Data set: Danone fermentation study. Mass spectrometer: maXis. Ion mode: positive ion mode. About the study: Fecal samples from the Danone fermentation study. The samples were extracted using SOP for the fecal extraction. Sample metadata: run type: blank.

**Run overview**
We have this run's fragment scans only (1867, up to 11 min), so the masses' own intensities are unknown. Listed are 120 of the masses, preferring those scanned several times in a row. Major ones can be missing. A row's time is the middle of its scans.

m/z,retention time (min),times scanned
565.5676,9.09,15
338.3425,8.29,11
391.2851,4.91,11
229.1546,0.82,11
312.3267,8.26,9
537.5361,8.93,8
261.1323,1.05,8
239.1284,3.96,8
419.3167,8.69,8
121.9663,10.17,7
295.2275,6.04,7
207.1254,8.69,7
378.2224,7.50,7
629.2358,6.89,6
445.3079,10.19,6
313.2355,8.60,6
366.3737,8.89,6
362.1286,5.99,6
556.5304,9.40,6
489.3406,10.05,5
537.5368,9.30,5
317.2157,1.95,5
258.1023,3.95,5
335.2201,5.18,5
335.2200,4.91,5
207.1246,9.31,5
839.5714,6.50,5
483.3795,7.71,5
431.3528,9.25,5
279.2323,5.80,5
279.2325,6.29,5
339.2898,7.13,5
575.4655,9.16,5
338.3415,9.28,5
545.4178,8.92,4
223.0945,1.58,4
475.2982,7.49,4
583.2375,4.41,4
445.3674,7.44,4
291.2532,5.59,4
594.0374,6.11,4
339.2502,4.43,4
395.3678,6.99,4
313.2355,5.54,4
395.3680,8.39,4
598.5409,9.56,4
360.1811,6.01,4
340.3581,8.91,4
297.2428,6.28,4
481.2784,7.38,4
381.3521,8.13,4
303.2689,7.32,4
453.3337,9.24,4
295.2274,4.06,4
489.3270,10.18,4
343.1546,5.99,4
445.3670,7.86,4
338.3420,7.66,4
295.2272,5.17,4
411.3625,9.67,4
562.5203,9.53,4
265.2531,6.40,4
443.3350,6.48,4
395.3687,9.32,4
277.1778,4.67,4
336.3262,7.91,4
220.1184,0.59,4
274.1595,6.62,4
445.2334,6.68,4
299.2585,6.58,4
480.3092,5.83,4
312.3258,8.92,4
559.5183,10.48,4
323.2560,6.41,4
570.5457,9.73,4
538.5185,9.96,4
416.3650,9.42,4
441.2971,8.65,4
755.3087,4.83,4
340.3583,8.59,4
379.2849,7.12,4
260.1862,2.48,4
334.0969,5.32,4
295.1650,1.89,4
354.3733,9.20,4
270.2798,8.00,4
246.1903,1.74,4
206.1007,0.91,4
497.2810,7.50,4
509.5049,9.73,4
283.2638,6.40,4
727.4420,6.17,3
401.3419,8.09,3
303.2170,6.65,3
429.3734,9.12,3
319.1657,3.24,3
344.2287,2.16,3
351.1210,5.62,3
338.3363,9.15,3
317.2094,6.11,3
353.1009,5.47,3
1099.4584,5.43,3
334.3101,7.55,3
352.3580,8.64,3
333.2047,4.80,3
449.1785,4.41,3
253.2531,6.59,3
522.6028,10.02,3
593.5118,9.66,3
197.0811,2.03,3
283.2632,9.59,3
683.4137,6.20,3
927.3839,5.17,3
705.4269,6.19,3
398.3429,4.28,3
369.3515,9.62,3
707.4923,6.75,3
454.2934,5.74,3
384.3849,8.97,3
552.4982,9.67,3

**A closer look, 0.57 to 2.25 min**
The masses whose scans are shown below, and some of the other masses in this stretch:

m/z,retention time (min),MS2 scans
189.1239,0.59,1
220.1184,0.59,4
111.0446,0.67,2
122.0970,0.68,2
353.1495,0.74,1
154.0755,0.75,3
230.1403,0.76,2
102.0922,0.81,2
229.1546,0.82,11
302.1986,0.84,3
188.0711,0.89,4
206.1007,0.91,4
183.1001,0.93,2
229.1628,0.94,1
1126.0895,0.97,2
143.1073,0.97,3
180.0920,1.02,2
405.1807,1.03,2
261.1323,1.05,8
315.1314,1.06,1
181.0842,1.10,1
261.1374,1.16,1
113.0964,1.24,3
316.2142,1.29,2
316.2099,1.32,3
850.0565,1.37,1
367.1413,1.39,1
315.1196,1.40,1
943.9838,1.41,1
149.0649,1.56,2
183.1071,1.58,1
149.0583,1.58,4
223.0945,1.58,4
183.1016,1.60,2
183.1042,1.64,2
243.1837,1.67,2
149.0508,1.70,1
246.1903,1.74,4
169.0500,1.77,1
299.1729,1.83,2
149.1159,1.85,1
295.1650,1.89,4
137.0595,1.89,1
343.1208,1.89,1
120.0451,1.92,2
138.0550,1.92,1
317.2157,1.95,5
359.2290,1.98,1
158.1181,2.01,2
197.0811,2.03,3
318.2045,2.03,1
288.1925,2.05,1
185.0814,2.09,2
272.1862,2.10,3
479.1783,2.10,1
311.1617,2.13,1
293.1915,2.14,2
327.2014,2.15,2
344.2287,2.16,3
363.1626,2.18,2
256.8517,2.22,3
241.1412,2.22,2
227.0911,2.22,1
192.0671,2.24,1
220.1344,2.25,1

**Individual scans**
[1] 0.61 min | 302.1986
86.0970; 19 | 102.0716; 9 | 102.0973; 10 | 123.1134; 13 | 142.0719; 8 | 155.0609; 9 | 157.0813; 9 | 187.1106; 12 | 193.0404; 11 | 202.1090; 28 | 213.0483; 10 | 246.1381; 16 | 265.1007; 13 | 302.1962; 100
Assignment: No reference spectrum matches. No formula scored well. Low-mass fragments fit 86.0970 C5H12N+. Often a marker: 86.0970 (leucine or isoleucine immonium); isomers are possible.

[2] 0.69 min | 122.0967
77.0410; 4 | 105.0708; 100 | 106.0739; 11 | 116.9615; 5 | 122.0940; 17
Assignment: Ion formula C8H12N+; adduct and structure open. Likely class: Benzene and substituted derivatives.
Assigned peaks: 105.0708: C8H9+

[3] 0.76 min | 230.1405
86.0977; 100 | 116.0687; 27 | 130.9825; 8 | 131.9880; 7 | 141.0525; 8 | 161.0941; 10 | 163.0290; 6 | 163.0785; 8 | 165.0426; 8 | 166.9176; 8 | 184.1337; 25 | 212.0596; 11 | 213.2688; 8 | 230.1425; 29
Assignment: Ion formula probably C11H20NO4+. The call may need more than this one scan.
Assigned peaks: 86.0977: C5H12N+; 184.1337: C10H18NO2+; 230.1425: C11H20NO4+ precursor

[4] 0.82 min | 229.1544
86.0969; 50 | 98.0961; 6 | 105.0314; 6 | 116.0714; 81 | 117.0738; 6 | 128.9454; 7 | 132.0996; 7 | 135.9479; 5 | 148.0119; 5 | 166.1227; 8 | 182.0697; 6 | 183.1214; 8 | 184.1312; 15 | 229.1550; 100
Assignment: C11H21N2O3+; most likely C11H20N2O3 as [M+H]+. No structure assigned. Likely class: Carboxylic acids and derivatives.
Assigned peaks: 86.0969: C5H12N+; 98.0961: C6H12N+; 116.0714: C5H10NO2+; 166.1227: C10H16NO+; 229.1550: C11H21N2O3+ precursor
Ranked candidates for C11H20N2O3 [M+H]+: Leucylproline, CC(C)CC(N)C(=O)N1CCCC1C(=O)O: 0.10; H-Ile-Pro-OH, CCC(C)C(N)C(=O)N1CCCC1C(=O)O: 0.10; other: 0.80

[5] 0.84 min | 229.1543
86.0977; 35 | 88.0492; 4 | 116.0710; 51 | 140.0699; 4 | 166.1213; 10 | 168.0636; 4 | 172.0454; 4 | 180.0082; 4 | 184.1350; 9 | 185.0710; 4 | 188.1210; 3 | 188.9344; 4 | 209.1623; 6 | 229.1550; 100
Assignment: C11H21N2O3+; most likely C11H20N2O3 as [M+H]+. No structure assigned. Likely class: Carboxylic acids and derivatives.
Assigned peaks: 86.0977: C5H12N+; 116.0710: C5H10NO2+; 184.1350: C10H18NO2+; 229.1550: C11H21N2O3+ precursor
Ranked candidates for C11H20N2O3 [M+H]+: Leucylproline, CC(C)CC(N)C(=O)N1CCCC1C(=O)O: 0.14; H-Ile-Pro-OH, CCC(C)C(N)C(=O)N1CCCC1C(=O)O: 0.14; other: 0.72

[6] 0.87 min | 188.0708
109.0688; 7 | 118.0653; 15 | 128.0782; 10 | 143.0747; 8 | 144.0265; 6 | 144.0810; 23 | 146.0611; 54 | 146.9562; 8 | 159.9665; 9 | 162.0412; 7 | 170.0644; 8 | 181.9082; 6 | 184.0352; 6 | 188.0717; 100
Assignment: Ion formula C11H10NO2+; adduct and structure open.
Assigned peaks: 118.0653: C8H8N+; 144.0810: C10H10N+; 146.0611: C9H8NO+; 188.0717: C11H10NO2+ precursor

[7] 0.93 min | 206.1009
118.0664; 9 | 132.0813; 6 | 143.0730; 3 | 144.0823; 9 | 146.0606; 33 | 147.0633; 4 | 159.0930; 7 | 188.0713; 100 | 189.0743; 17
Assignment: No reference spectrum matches. No formula scored well. Low-mass fragments fit 144.0823 C10H10N+, 132.0813 C9H10N+, 118.0664 C8H8N+.

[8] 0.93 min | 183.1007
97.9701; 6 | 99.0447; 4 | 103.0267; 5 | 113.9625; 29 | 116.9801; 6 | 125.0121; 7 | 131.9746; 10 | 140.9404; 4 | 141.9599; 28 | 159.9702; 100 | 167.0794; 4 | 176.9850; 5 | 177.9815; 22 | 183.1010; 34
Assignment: Reads as inorganic or metal-containing ion.

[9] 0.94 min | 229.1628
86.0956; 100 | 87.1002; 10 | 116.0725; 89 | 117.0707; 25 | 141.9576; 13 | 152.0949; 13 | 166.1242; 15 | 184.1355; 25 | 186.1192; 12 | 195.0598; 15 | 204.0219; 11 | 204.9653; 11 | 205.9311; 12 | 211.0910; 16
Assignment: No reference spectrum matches. No formula scored well.

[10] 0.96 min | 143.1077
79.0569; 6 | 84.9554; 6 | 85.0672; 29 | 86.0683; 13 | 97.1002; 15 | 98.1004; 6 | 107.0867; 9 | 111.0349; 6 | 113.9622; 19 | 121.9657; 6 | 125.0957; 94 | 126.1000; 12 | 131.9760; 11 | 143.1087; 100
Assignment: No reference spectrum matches. No formula scored well. Mass differences fit 2 H2O to 107.0867.

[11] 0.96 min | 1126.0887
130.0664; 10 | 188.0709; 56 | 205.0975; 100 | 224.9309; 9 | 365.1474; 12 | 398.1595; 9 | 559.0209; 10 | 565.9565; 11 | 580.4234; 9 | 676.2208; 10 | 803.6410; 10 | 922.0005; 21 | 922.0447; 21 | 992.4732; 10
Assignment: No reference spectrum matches. No formula scored well. Low-mass fragments fit 130.0664 C9H8N+.

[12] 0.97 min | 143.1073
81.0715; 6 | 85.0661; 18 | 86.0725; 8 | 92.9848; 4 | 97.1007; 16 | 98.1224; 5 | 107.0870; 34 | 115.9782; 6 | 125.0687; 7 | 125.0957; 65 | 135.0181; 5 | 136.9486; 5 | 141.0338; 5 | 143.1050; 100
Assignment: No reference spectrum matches. Ranked ion formulas (unconfirmed): C8H15O2+, score 0.46. Mass differences fit 2 H2O to 107.0870. Low-mass fragments fit 97.1007 C7H13+.

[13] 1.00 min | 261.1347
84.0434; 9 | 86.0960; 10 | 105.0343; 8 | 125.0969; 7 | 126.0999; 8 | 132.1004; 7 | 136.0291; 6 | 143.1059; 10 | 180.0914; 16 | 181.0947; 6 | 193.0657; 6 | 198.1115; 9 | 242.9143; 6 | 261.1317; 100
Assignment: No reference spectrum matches. No formula scored well. Low-mass fragments fit 125.0969 C8H13O+, 86.0960 C5H12N+. Often a marker: 86.0960 (leucine or isoleucine immonium); isomers are possible.

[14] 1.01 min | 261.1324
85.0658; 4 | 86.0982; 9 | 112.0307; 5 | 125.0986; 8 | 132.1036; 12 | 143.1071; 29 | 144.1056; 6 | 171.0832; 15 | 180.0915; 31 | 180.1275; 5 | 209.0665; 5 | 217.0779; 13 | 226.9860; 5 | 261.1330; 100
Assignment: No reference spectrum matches. No formula scored well. Low-mass fragments fit 85.0658 C5H9O+.

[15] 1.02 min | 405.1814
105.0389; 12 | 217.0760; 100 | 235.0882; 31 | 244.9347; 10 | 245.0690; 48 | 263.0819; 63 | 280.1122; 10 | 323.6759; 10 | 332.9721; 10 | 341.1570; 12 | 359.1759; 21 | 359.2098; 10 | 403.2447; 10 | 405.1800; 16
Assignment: Ion formula probably C24H25N2O4+.
Assigned peaks: 217.0760: C15H9N2+; 235.0882: C15H11N2O+; 245.0690: C13H11NO4+•; 263.0819: C16H11N2O2+; 280.1122: C21H14N+; 359.1759: C23H23N2O2+; 405.1800: C24H25N2O4+ precursor

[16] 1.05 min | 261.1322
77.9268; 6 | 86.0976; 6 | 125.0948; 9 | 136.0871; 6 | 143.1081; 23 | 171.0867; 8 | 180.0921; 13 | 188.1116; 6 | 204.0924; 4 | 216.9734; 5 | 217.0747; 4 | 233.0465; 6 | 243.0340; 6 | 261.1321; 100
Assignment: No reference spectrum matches. No formula scored well. Low-mass fragments fit 136.0871 C7H10N3+, 86.0976 C5H12N+. Often a marker: 86.0976 (leucine or isoleucine immonium); isomers are possible.

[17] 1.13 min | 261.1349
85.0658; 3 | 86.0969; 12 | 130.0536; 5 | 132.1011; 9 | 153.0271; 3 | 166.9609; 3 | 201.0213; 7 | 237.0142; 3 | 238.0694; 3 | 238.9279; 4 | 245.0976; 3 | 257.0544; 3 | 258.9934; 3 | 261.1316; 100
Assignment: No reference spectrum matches. No formula scored well. Low-mass fragments fit 86.0969 C5H12N+, 85.0658 C5H9O+. Often a marker: 86.0969 (leucine or isoleucine immonium); isomers are possible.

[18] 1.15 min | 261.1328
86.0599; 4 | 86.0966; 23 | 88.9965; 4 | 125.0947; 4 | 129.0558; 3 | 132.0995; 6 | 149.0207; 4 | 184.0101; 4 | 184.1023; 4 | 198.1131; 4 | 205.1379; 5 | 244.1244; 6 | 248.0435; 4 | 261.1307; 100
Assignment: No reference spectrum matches. No formula scored well. Low-mass fragments fit 129.0558 C6H9O3+, 86.0966 C5H12N+, 86.0599 C4H8NO+. Often a marker: 86.0966 (leucine or isoleucine immonium); isomers are possible.

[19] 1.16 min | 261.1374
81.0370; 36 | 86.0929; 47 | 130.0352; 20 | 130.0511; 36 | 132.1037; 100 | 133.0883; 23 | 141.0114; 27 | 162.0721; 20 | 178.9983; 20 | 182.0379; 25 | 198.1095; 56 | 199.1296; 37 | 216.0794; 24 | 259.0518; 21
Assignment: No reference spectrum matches. No formula scored well. Mass differences fit C2H7N to 216.0794.

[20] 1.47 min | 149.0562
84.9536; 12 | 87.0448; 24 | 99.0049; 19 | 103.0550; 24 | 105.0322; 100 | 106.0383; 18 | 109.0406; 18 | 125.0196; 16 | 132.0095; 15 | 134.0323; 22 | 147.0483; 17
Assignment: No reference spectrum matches. No formula scored well. Low-mass fragments fit 87.0448 C4H7O2+.

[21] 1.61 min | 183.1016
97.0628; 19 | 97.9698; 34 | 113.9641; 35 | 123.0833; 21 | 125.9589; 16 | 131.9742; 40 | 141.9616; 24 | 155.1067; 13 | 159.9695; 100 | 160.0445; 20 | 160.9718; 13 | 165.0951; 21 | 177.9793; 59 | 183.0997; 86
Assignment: Reads as inorganic or metal-containing ion.

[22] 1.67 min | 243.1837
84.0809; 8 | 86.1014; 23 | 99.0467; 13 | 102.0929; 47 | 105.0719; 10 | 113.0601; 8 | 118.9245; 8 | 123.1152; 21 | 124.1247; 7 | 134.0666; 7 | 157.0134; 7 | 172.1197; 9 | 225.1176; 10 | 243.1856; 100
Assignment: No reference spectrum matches. No formula scored well. Low-mass fragments fit 84.0809 C5H10N+. Often a marker: 84.0809 (lysine or pipecolate immonium); isomers are possible.

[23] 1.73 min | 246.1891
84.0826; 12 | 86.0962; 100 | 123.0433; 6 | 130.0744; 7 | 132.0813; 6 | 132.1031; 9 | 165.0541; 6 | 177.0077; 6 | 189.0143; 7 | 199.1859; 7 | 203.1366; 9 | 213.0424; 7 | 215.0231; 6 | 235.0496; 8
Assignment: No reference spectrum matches. No formula scored well. Low-mass fragments fit 86.0962 C5H12N+. Often a marker: 86.0962 (leucine or isoleucine immonium); isomers are possible.

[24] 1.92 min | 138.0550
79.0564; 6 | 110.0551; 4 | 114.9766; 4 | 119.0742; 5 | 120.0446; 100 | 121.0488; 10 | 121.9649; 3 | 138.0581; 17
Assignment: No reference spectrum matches. Ranked ion formulas (unconfirmed): C7H8NO2+, score 0.92. If right, neutral C7H7NO2, [M+H]+. Mass differences fit H2O to 120.0446.

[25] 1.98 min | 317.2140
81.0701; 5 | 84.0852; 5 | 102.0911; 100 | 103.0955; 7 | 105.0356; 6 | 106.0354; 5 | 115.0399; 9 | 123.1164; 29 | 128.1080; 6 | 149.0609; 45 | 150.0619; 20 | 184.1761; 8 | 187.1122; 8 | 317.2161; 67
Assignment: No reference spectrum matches. No formula scored well. Low-mass fragments fit 115.0399 C5H7O3+, 81.0701 C6H9+.

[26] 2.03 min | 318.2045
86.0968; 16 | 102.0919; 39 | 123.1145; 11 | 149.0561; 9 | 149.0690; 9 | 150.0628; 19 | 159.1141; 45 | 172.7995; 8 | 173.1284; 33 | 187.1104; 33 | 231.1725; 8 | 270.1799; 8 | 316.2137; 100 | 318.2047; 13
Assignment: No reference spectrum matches. No formula scored well. Low-mass fragments fit 102.0919 C5H12NO+, 86.0968 C5H12N+. Often a marker: 86.0968 (leucine or isoleucine immonium); isomers are possible.

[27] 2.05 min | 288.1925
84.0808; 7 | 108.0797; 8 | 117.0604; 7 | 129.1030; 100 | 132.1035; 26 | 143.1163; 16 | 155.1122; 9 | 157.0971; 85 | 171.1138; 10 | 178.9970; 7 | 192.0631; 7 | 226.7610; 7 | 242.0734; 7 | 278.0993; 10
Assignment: Ion formula probably C13H26N3O4+. Likely class: Carboxylic acids and derivatives.
Assigned peaks: 84.0808: C5H10N+; 129.1030: C6H13N2O+; 132.1035: C6H14NO2+; 157.0971: C7H13N2O2+; 171.1138: C8H15N2O2+
Ranked candidates for C13H25N3O4 [M+H]+: Gly-Val-Leu, CC(C)CC(NC(=O)C(NC(=O)CN)C(C)C)C(=O)O: 0.14; Gly-Val-Ile, CCC(C)C(NC(=O)C(NC(=O)CN)C(C)C)C(=O)O: 0.05; other: 0.81

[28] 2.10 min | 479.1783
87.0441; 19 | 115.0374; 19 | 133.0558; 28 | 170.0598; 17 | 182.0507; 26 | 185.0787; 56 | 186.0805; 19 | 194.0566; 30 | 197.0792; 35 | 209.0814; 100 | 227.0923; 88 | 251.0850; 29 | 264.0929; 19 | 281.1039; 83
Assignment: Tentatively Kelampayoside A, COc1cc(OC2OC(COC3OCC(O)(CO)C3O)C(O)C(O)C2O)cc(OC)c1OC or a related isomer (C20H30O13, [M+H]+).

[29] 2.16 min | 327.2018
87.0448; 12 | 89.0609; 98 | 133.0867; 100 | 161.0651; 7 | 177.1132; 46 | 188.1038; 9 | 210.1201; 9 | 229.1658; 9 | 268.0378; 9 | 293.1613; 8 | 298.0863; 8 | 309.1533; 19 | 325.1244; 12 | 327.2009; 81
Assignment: [M+H]+ of C14H30O8: heptaethylene glycol, OCCOCCOCCOCCOCCOCCOCCO.
Assigned peaks: 87.0448: C4H7O2+; 89.0609: C4H9O2+ from *CCOCCO; 133.0867: C6H13O3+ from *CCOCCOCCO; 177.1132: C8H17O4+ from *CCOCCOCCOCCO; 293.1613: C13H25O7+; 327.2009: C14H31O8+ precursor
Ranked candidates for C14H30O8 [M+H]+: heptaethylene glycol, OCCOCCOCCOCCOCCOCCOCCO: 1.00; other: 0.00

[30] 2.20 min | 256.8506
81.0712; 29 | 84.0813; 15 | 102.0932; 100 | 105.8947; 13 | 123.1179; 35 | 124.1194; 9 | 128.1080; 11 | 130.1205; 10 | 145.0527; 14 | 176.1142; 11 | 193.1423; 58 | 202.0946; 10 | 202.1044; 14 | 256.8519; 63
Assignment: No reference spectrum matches. No formula scored well.

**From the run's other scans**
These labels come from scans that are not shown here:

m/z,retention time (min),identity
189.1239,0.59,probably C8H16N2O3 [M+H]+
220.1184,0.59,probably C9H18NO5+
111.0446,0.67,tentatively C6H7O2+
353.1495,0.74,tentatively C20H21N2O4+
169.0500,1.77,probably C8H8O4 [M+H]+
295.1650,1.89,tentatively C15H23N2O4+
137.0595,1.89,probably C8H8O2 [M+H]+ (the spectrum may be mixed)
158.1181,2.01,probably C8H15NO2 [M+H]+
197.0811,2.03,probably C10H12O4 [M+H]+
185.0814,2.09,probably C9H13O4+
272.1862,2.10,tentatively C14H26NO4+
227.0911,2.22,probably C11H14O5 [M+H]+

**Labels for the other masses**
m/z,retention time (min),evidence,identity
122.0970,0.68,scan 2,C8H12N+
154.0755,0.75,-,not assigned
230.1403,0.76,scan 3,tentatively C11H20NO4+
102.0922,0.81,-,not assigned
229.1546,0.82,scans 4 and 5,probably C11H20N2O3 [M+H]+
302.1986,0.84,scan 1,not assigned
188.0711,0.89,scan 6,C11H10NO2+
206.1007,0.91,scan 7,not assigned
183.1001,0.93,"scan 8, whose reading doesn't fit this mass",not assigned
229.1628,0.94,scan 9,not assigned
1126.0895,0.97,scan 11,not assigned
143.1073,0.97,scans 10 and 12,not assigned
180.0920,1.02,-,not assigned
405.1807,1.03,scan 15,tentatively C24H25N2O4+
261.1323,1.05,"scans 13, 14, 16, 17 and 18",not assigned
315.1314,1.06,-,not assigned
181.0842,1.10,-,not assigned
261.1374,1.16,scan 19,not assigned
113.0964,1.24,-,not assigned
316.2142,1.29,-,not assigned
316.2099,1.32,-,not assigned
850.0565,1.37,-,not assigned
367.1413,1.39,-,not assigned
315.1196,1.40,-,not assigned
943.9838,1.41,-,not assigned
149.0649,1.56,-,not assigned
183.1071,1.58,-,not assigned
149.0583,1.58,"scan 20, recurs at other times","not assigned (perhaps background, or a peak's tail)"
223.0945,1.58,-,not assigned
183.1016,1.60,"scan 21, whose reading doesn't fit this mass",not assigned
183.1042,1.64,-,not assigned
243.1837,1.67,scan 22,not assigned
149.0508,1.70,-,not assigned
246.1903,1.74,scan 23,not assigned
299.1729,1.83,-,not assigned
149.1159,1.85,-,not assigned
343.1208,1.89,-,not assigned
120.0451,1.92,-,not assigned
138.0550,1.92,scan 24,not assigned
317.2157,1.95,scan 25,not assigned
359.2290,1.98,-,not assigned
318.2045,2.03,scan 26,not assigned
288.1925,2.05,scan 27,tentatively C13H26N3O4+
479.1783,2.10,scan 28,"tentatively Kelampayoside A or an isomer, C20H30O13 [M+H]+"
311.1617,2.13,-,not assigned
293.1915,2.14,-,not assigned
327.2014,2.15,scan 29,"heptaethylene glycol, C14H30O8 [M+H]+, usually a lab contaminant"
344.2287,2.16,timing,"probably [M+NH4]+ of the molecule that gives 327.2014 (heptaethylene glycol), usually a lab contaminant"
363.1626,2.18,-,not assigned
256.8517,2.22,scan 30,not assigned
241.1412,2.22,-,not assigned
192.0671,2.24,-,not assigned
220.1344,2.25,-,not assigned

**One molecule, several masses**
- At 2.15 min, 2 masses probably come from one molecule, heptaethylene glycol (C14H30O8), usually a lab contaminant: 327.2014 [M+H]+ and 344.2287 [M+NH4]+.